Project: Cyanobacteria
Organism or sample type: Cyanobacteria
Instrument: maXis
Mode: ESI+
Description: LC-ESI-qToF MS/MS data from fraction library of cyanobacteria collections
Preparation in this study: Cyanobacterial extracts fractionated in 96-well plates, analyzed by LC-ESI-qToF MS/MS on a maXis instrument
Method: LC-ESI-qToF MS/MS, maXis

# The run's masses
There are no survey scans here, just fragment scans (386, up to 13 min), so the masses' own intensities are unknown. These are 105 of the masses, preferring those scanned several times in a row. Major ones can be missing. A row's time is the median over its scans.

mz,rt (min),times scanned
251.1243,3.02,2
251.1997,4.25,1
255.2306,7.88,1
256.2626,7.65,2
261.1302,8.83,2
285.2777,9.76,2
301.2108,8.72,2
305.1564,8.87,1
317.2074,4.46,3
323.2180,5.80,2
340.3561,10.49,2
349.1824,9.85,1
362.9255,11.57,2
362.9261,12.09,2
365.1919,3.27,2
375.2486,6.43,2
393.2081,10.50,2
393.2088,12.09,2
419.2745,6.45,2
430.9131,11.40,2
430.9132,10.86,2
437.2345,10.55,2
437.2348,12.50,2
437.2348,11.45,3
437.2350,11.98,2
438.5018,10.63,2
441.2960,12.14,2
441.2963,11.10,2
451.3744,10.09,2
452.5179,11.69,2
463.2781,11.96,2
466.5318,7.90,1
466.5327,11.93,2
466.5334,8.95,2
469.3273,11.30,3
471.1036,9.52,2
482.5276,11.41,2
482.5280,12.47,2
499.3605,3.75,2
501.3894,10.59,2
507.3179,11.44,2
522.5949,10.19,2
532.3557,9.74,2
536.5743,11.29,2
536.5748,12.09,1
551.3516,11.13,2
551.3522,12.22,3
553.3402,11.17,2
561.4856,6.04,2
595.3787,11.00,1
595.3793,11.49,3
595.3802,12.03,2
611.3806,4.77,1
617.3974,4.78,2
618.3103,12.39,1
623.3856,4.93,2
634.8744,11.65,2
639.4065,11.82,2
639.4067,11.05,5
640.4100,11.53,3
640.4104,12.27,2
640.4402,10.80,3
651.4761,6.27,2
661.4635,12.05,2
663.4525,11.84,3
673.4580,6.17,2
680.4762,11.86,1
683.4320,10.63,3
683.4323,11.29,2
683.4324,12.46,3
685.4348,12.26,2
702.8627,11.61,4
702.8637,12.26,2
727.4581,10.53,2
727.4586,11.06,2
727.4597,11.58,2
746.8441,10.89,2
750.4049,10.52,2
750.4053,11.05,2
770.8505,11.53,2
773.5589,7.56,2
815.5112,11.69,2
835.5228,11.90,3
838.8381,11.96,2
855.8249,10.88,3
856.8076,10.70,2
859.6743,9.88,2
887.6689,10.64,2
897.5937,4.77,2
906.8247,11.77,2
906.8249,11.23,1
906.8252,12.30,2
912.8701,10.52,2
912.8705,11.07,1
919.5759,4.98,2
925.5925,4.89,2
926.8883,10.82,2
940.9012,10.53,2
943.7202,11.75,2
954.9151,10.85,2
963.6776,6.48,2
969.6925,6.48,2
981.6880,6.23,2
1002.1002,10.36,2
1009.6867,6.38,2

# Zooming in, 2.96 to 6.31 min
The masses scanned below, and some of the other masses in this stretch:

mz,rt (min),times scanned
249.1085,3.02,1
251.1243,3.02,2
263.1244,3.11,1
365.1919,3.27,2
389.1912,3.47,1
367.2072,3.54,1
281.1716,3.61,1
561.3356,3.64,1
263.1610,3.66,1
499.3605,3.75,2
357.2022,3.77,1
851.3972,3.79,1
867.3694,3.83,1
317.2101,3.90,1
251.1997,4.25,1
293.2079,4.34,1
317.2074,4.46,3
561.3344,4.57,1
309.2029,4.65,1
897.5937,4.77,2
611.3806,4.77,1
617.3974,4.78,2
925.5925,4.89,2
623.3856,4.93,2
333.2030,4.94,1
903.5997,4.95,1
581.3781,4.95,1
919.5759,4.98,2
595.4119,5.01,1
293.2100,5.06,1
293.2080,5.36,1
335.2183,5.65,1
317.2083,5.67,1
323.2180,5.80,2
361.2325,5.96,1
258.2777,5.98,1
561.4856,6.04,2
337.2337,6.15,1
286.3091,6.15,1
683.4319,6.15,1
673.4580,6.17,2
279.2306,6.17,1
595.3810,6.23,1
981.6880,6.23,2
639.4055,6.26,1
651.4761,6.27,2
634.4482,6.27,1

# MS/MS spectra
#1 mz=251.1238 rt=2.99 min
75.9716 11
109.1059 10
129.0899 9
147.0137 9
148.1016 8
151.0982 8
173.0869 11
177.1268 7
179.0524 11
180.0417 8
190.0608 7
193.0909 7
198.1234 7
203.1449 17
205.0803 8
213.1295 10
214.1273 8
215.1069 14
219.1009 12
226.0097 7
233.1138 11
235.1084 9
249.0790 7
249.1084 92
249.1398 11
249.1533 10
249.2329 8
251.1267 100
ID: Ion formula probably C12H20NaO4+.

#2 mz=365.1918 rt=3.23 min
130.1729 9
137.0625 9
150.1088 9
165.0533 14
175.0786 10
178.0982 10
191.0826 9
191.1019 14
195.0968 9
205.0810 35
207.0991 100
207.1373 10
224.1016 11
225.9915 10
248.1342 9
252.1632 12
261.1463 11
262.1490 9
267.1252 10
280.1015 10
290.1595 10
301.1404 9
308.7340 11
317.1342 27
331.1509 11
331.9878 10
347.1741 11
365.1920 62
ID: Ion formula probably C18H30NaO6+. A better scan would help confirm this. (p = 0.54).
Peaks: 365.1920: C18H30NaO6+ (precursor); 267.1252: C14H19O5+; 205.0810: C10H14NaO3+ (C8H16O3 lost); 195.0968: C9H16NaO3+ (C9H14O3 lost); 191.1019: C10H16NaO2+ (C8H14O4 lost)

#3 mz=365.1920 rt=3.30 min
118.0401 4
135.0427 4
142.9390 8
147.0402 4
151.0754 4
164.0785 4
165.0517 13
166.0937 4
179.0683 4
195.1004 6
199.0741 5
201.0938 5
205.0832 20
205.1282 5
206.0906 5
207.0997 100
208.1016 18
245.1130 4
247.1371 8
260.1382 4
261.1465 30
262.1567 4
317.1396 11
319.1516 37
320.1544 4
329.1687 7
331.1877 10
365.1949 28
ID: C18H30NaO6+; most likely C18H30O6 as [M+Na]+. No structure assigned. A better scan would help confirm this. (p = 0.78).
Peaks: 365.1949: C18H30NaO6+ (precursor); 319.1516: C16H24NaO5+ (C2H6O lost); 205.0832: C10H14NaO3+ (C8H16O3 lost); 165.0517: C7H10NaO3+; 151.0754: C9H11O2+; 147.0402: C7H8NaO2+

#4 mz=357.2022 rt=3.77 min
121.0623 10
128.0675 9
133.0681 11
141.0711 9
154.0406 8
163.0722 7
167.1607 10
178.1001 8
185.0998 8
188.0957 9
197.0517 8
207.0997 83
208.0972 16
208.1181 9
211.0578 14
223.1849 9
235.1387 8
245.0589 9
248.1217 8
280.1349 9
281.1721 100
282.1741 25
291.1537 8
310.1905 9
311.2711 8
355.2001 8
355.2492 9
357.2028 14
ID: Ion formula probably C20H30NaO4+. A better scan would help confirm this. (p = 0.79).
Peaks: 291.1537: C15H24NaO4+ (C5H6 lost); 163.0722: C8H12NaO2+ (C12H18O2 lost); 141.0711: C11H9+; 121.0623: C6H10NaO+

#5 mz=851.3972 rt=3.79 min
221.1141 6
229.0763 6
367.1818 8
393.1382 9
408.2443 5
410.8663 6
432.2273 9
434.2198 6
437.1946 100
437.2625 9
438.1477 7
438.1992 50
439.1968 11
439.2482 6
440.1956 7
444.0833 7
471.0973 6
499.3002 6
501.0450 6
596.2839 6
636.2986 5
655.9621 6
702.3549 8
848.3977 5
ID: Ion formula probably C48H60NaO12+. A better scan would help confirm this. (p = 0.76).
Peaks: 471.0973: C23H19O11+; 437.2625: C26H38NaO4+; 221.1141: C11H18NaO3+

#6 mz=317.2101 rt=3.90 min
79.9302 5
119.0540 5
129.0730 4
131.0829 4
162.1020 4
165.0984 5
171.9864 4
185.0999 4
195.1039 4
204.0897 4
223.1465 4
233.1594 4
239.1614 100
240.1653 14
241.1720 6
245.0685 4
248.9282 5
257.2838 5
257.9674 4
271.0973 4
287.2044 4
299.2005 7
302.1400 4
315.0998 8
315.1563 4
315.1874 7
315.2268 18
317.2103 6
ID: Ion formula probably C20H29O3+. A better scan would help confirm this. (p = 0.68).
Peaks: 317.2103: C20H29O3+ (precursor); 299.2005: C20H27O2+ (H2O lost); 239.1614: C14H23O3+ (C6H6 lost); 223.1465: C17H19+

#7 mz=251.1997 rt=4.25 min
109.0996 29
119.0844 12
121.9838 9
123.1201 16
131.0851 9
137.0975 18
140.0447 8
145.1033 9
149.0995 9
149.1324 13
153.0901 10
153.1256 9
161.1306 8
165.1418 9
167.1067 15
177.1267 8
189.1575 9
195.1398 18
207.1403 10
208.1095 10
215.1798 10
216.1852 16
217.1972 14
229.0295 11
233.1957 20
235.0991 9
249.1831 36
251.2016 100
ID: Ion formula probably C16H27O2+.

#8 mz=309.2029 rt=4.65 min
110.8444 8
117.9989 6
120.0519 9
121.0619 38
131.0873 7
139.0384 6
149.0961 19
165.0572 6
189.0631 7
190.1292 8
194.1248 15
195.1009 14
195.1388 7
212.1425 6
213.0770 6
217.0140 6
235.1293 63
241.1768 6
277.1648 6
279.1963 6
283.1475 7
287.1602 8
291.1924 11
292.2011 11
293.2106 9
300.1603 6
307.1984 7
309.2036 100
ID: C16H30NaO4+; most likely C16H30O4 as [M+Na]+. No structure assigned. A better scan would help confirm this. (p = 0.73).
Peaks: 309.2036: C16H30NaO4+ (precursor); 291.1924: C16H28NaO3+ (H2O lost); 235.1293: C12H20NaO3+ (C4H10O lost); 195.1388: C12H19O2+; 195.1009: C9H16NaO3+ (C7H14O lost); 149.0961: C10H13O+; 131.0873: C10H11+; 121.0619: C6H10NaO+ (C10H20O3 lost)

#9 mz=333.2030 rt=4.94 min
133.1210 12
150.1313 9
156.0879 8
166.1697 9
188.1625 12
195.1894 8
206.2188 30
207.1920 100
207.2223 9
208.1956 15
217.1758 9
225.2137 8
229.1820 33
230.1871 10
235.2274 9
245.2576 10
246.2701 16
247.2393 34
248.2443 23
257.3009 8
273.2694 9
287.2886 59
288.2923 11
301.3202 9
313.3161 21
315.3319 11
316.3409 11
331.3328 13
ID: Ion formula probably C18H30NaO4+. A better scan would help confirm this.

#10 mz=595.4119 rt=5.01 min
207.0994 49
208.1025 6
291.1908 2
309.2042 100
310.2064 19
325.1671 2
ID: Ion formula probably C32H60NaO8+. (p = 0.78)

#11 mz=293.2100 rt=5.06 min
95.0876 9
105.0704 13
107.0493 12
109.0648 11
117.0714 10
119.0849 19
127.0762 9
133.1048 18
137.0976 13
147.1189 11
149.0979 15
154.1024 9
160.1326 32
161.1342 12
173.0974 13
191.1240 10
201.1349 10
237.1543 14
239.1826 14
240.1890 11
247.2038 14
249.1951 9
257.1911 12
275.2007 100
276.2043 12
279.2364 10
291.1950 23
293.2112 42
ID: Ion formula probably C18H29O3+. (p = 0.86).
Peaks: 293.2112: C18H29O3+ (precursor); 275.2007: C18H27O2+ (H2O lost); 257.1911: C18H25O+ (2 H2O lost); 247.2038: C17H27O+ (CH2O2 lost); 149.0979: C10H13O+ (C8H16O2 lost); 137.0976: C9H13O+ (C9H16O2 lost); 127.0762: C7H11O2+ (C11H18O lost); 119.0849: C9H11+ (C9H18O3 lost); 117.0714: C9H9+ (C9H20O3 lost); 109.0648: C7H9O+ (C11H20O2 lost); 107.0493: C7H7O+ (C11H22O2 lost); 105.0704: C8H9+ (C10H20O3 lost)

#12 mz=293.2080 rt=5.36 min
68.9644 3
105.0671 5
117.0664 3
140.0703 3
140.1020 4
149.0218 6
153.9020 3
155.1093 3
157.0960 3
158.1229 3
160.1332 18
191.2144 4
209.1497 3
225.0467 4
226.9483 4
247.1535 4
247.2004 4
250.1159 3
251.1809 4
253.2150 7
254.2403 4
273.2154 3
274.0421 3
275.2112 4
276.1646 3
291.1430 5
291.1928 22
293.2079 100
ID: Ion formula probably C16H30NaO3+. Another ion of the same compound would help confirm this.

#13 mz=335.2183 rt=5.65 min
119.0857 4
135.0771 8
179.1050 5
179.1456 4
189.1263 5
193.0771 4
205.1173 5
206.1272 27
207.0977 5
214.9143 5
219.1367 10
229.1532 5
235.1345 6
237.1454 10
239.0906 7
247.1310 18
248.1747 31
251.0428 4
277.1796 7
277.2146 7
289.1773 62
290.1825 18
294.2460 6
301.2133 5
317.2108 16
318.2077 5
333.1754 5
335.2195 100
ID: C18H32NaO4+; most likely C18H32O4 as [M+Na]+. No structure assigned. A better scan would help confirm this. (p = 0.71).
Peaks: 335.2195: C18H32NaO4+ (precursor); 317.2108: C18H30NaO3+ (H2O lost); 289.1773: C16H26NaO3+ (C2H6O lost); 247.1310: C13H20NaO3+ (C5H12O lost); 237.1454: C12H22NaO3+ (C6H10O lost); 219.1367: C12H20NaO2+ (C6H12O2 lost); 207.0977: C10H16NaO3+ (C8H16O lost); 189.1263: C11H18NaO+ (C7H14O3 lost); 135.0771: C7H12NaO+; 119.0857: C9H11+

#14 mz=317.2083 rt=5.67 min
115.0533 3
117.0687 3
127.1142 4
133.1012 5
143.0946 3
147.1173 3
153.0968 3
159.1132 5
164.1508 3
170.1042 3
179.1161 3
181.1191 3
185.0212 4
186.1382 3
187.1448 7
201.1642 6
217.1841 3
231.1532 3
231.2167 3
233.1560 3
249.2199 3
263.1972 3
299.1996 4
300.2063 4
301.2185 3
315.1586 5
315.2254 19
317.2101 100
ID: Composition C18H30NaO3+; not identified further. Another ion of the same compound would help confirm this. (p = 0.92).
Peaks: 317.2101: C18H30NaO3+ (precursor); 299.1996: C18H28NaO2+ (H2O lost); 263.1972: C15H28NaO2+ (C3H2O lost); 233.1560: C15H21O2+; 201.1642: C15H21+; 181.1191: C9H18NaO2+ (C9H12O lost); 147.1173: C11H15+ (C7H15NaO3 lost); 133.1012: C10H13+ (C8H17NaO3 lost)

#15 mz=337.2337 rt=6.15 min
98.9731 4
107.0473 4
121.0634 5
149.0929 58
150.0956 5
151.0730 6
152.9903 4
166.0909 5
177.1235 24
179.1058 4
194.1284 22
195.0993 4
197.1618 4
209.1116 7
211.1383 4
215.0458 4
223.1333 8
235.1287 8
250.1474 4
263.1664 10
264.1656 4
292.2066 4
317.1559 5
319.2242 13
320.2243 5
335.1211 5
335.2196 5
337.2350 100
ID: Ion formula probably C18H34NaO4+. A better scan would help confirm this. (p = 0.70).
Peaks: 337.2350: C18H34NaO4+ (precursor); 319.2242: C18H32NaO3+ (H2O lost); 235.1287: C12H20NaO3+ (C6H14O lost); 195.0993: C9H16NaO3+ (C9H18O lost); 177.1235: C10H18NaO+ (C8H16O3 lost); 151.0730: C7H12NaO2+ (C11H22O2 lost); 149.0929: C8H14NaO+ (C10H20O3 lost)

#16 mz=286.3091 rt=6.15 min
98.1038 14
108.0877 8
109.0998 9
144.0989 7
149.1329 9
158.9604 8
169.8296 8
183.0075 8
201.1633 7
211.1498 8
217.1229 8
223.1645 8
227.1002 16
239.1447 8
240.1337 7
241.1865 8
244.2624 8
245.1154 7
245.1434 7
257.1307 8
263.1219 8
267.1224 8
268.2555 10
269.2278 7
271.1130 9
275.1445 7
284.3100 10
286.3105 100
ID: Ion formula probably C18H40NO+. A better scan would help confirm this.

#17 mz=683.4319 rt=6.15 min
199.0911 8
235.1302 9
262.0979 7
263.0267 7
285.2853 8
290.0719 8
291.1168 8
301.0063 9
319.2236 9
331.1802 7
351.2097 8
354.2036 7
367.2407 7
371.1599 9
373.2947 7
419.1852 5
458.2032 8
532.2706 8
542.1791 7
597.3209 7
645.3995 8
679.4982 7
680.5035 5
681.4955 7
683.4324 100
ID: Ion formula probably C35H64NaO11+. Another ion of the same compound would help confirm this.

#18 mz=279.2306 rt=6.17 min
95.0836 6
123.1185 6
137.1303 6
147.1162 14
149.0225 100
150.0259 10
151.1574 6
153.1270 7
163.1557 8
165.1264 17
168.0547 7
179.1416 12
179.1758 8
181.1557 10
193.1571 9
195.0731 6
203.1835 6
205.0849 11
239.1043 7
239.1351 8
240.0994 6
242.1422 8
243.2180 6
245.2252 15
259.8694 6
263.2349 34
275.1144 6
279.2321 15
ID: Ion formula probably C18H31O2+. A better scan would help confirm this. Some main peaks are unassigned, so the spectrum may be mixed.

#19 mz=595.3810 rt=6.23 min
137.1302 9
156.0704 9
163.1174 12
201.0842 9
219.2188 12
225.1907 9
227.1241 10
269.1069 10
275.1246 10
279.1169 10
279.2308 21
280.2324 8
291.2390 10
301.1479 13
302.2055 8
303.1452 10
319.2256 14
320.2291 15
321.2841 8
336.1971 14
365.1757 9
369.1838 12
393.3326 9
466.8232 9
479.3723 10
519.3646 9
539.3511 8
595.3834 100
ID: Ion formula probably C31H56NaO9+. Another ion of the same compound would help confirm this. (p = 0.61).
Peaks: 595.3834: C31H56NaO9+ (precursor); 369.1838: C17H30NaO7+; 365.1757: C14H30NaO9+; 303.1452: C14H23O7+; 301.1479: C11H25O9+; 227.1241: C10H20NaO4+

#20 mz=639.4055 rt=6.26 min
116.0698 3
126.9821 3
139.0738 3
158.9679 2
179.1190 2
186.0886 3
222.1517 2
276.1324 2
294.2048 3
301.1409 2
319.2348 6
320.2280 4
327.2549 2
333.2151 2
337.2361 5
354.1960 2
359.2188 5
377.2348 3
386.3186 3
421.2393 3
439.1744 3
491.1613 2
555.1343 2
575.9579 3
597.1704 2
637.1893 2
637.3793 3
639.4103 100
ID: Ion formula probably C33H60NaO10+. Another ion of the same compound would help confirm this.

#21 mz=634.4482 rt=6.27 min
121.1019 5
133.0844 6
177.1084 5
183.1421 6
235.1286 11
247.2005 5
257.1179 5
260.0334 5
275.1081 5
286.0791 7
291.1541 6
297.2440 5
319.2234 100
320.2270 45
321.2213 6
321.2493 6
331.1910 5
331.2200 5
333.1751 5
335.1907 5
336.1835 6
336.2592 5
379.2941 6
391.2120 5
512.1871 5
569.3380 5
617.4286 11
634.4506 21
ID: Tentatively Nonoxynol-9, CCCCCCCCCc1ccc(OCCOCCOCCOCCOCCOCCOCCOCCOCCO)cc1 or a related isomer (C33H60O10, [M+NH4]+). A better scan would help confirm this. (p = 0.69).
Peaks: 634.4506: C33H64NO10+ (precursor); 617.4286: C33H61O10+ (NH3 lost); 336.1835: C18H26NO5+; 331.1910: C20H27O4+; 321.2213: C23H29O+; 319.2234: C20H31O3+; 297.2440: C18H33O3+; 286.0791: C8H16NO10+; 275.1081: C19H15O2+; 257.1179: C16H17O3+; 133.0844: C6H13O3+; 121.1019: C9H13+
Candidates for C33H60O10 [M+NH4]+, with the chance of each: Nonoxynol-9, CCCCCCCCCc1ccc(OCCOCCOCCOCCOCCOCCOCCOCCOCCO)cc1, p=39%; none of these, p=61%

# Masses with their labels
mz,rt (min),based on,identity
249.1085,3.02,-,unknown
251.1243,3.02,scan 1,tentatively C12H20NaO4+
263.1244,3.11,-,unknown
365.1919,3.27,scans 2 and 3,probably C18H30O6 [M+Na]+
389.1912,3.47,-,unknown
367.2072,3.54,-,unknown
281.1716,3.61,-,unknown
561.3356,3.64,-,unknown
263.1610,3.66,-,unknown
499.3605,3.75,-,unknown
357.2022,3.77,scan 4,tentatively C20H30NaO4+
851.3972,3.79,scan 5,tentatively C48H60NaO12+
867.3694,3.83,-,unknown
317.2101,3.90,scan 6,tentatively C20H29O3+
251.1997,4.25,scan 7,tentatively C16H27O2+
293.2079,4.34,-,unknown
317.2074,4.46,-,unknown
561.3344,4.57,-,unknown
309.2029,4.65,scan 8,probably C16H30O4 [M+Na]+
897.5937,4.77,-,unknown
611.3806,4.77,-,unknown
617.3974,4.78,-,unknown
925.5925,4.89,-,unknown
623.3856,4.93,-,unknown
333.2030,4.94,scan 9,tentatively C18H30NaO4+
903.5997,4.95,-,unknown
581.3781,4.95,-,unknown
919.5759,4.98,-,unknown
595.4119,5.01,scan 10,tentatively C32H60NaO8+
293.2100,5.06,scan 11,tentatively C18H29O3+
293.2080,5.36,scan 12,tentatively C16H30NaO3+
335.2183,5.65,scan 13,probably C18H32O4 [M+Na]+
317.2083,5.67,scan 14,probably C18H30NaO3+
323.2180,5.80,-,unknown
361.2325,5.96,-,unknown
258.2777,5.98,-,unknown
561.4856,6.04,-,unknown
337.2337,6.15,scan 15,tentatively C18H34NaO4+
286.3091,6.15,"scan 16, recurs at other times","tentatively C18H40NO+ (perhaps background, or a peak's tail)"
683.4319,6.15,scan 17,tentatively C35H64NaO11+
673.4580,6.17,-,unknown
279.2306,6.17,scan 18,tentatively C18H31O2+ (the spectrum may be mixed)
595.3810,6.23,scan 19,tentatively C31H56NaO9+
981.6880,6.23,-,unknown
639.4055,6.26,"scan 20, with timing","probably [M+Na]+ of the molecule that gives 634.4482 (tentatively Nonoxynol-9 or an isomer), usually a lab contaminant"
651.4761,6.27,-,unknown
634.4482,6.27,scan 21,"tentatively Nonoxynol-9 or an isomer, C33H60O10 [M+NH4]+, usually a lab contaminant"

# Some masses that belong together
- At 6.27 min, 2 masses probably come from one molecule, tentatively Nonoxynol-9 or an isomer (C33H60O10), usually a lab contaminant: 634.4482 [M+NH4]+ and 639.4055 [M+Na]+.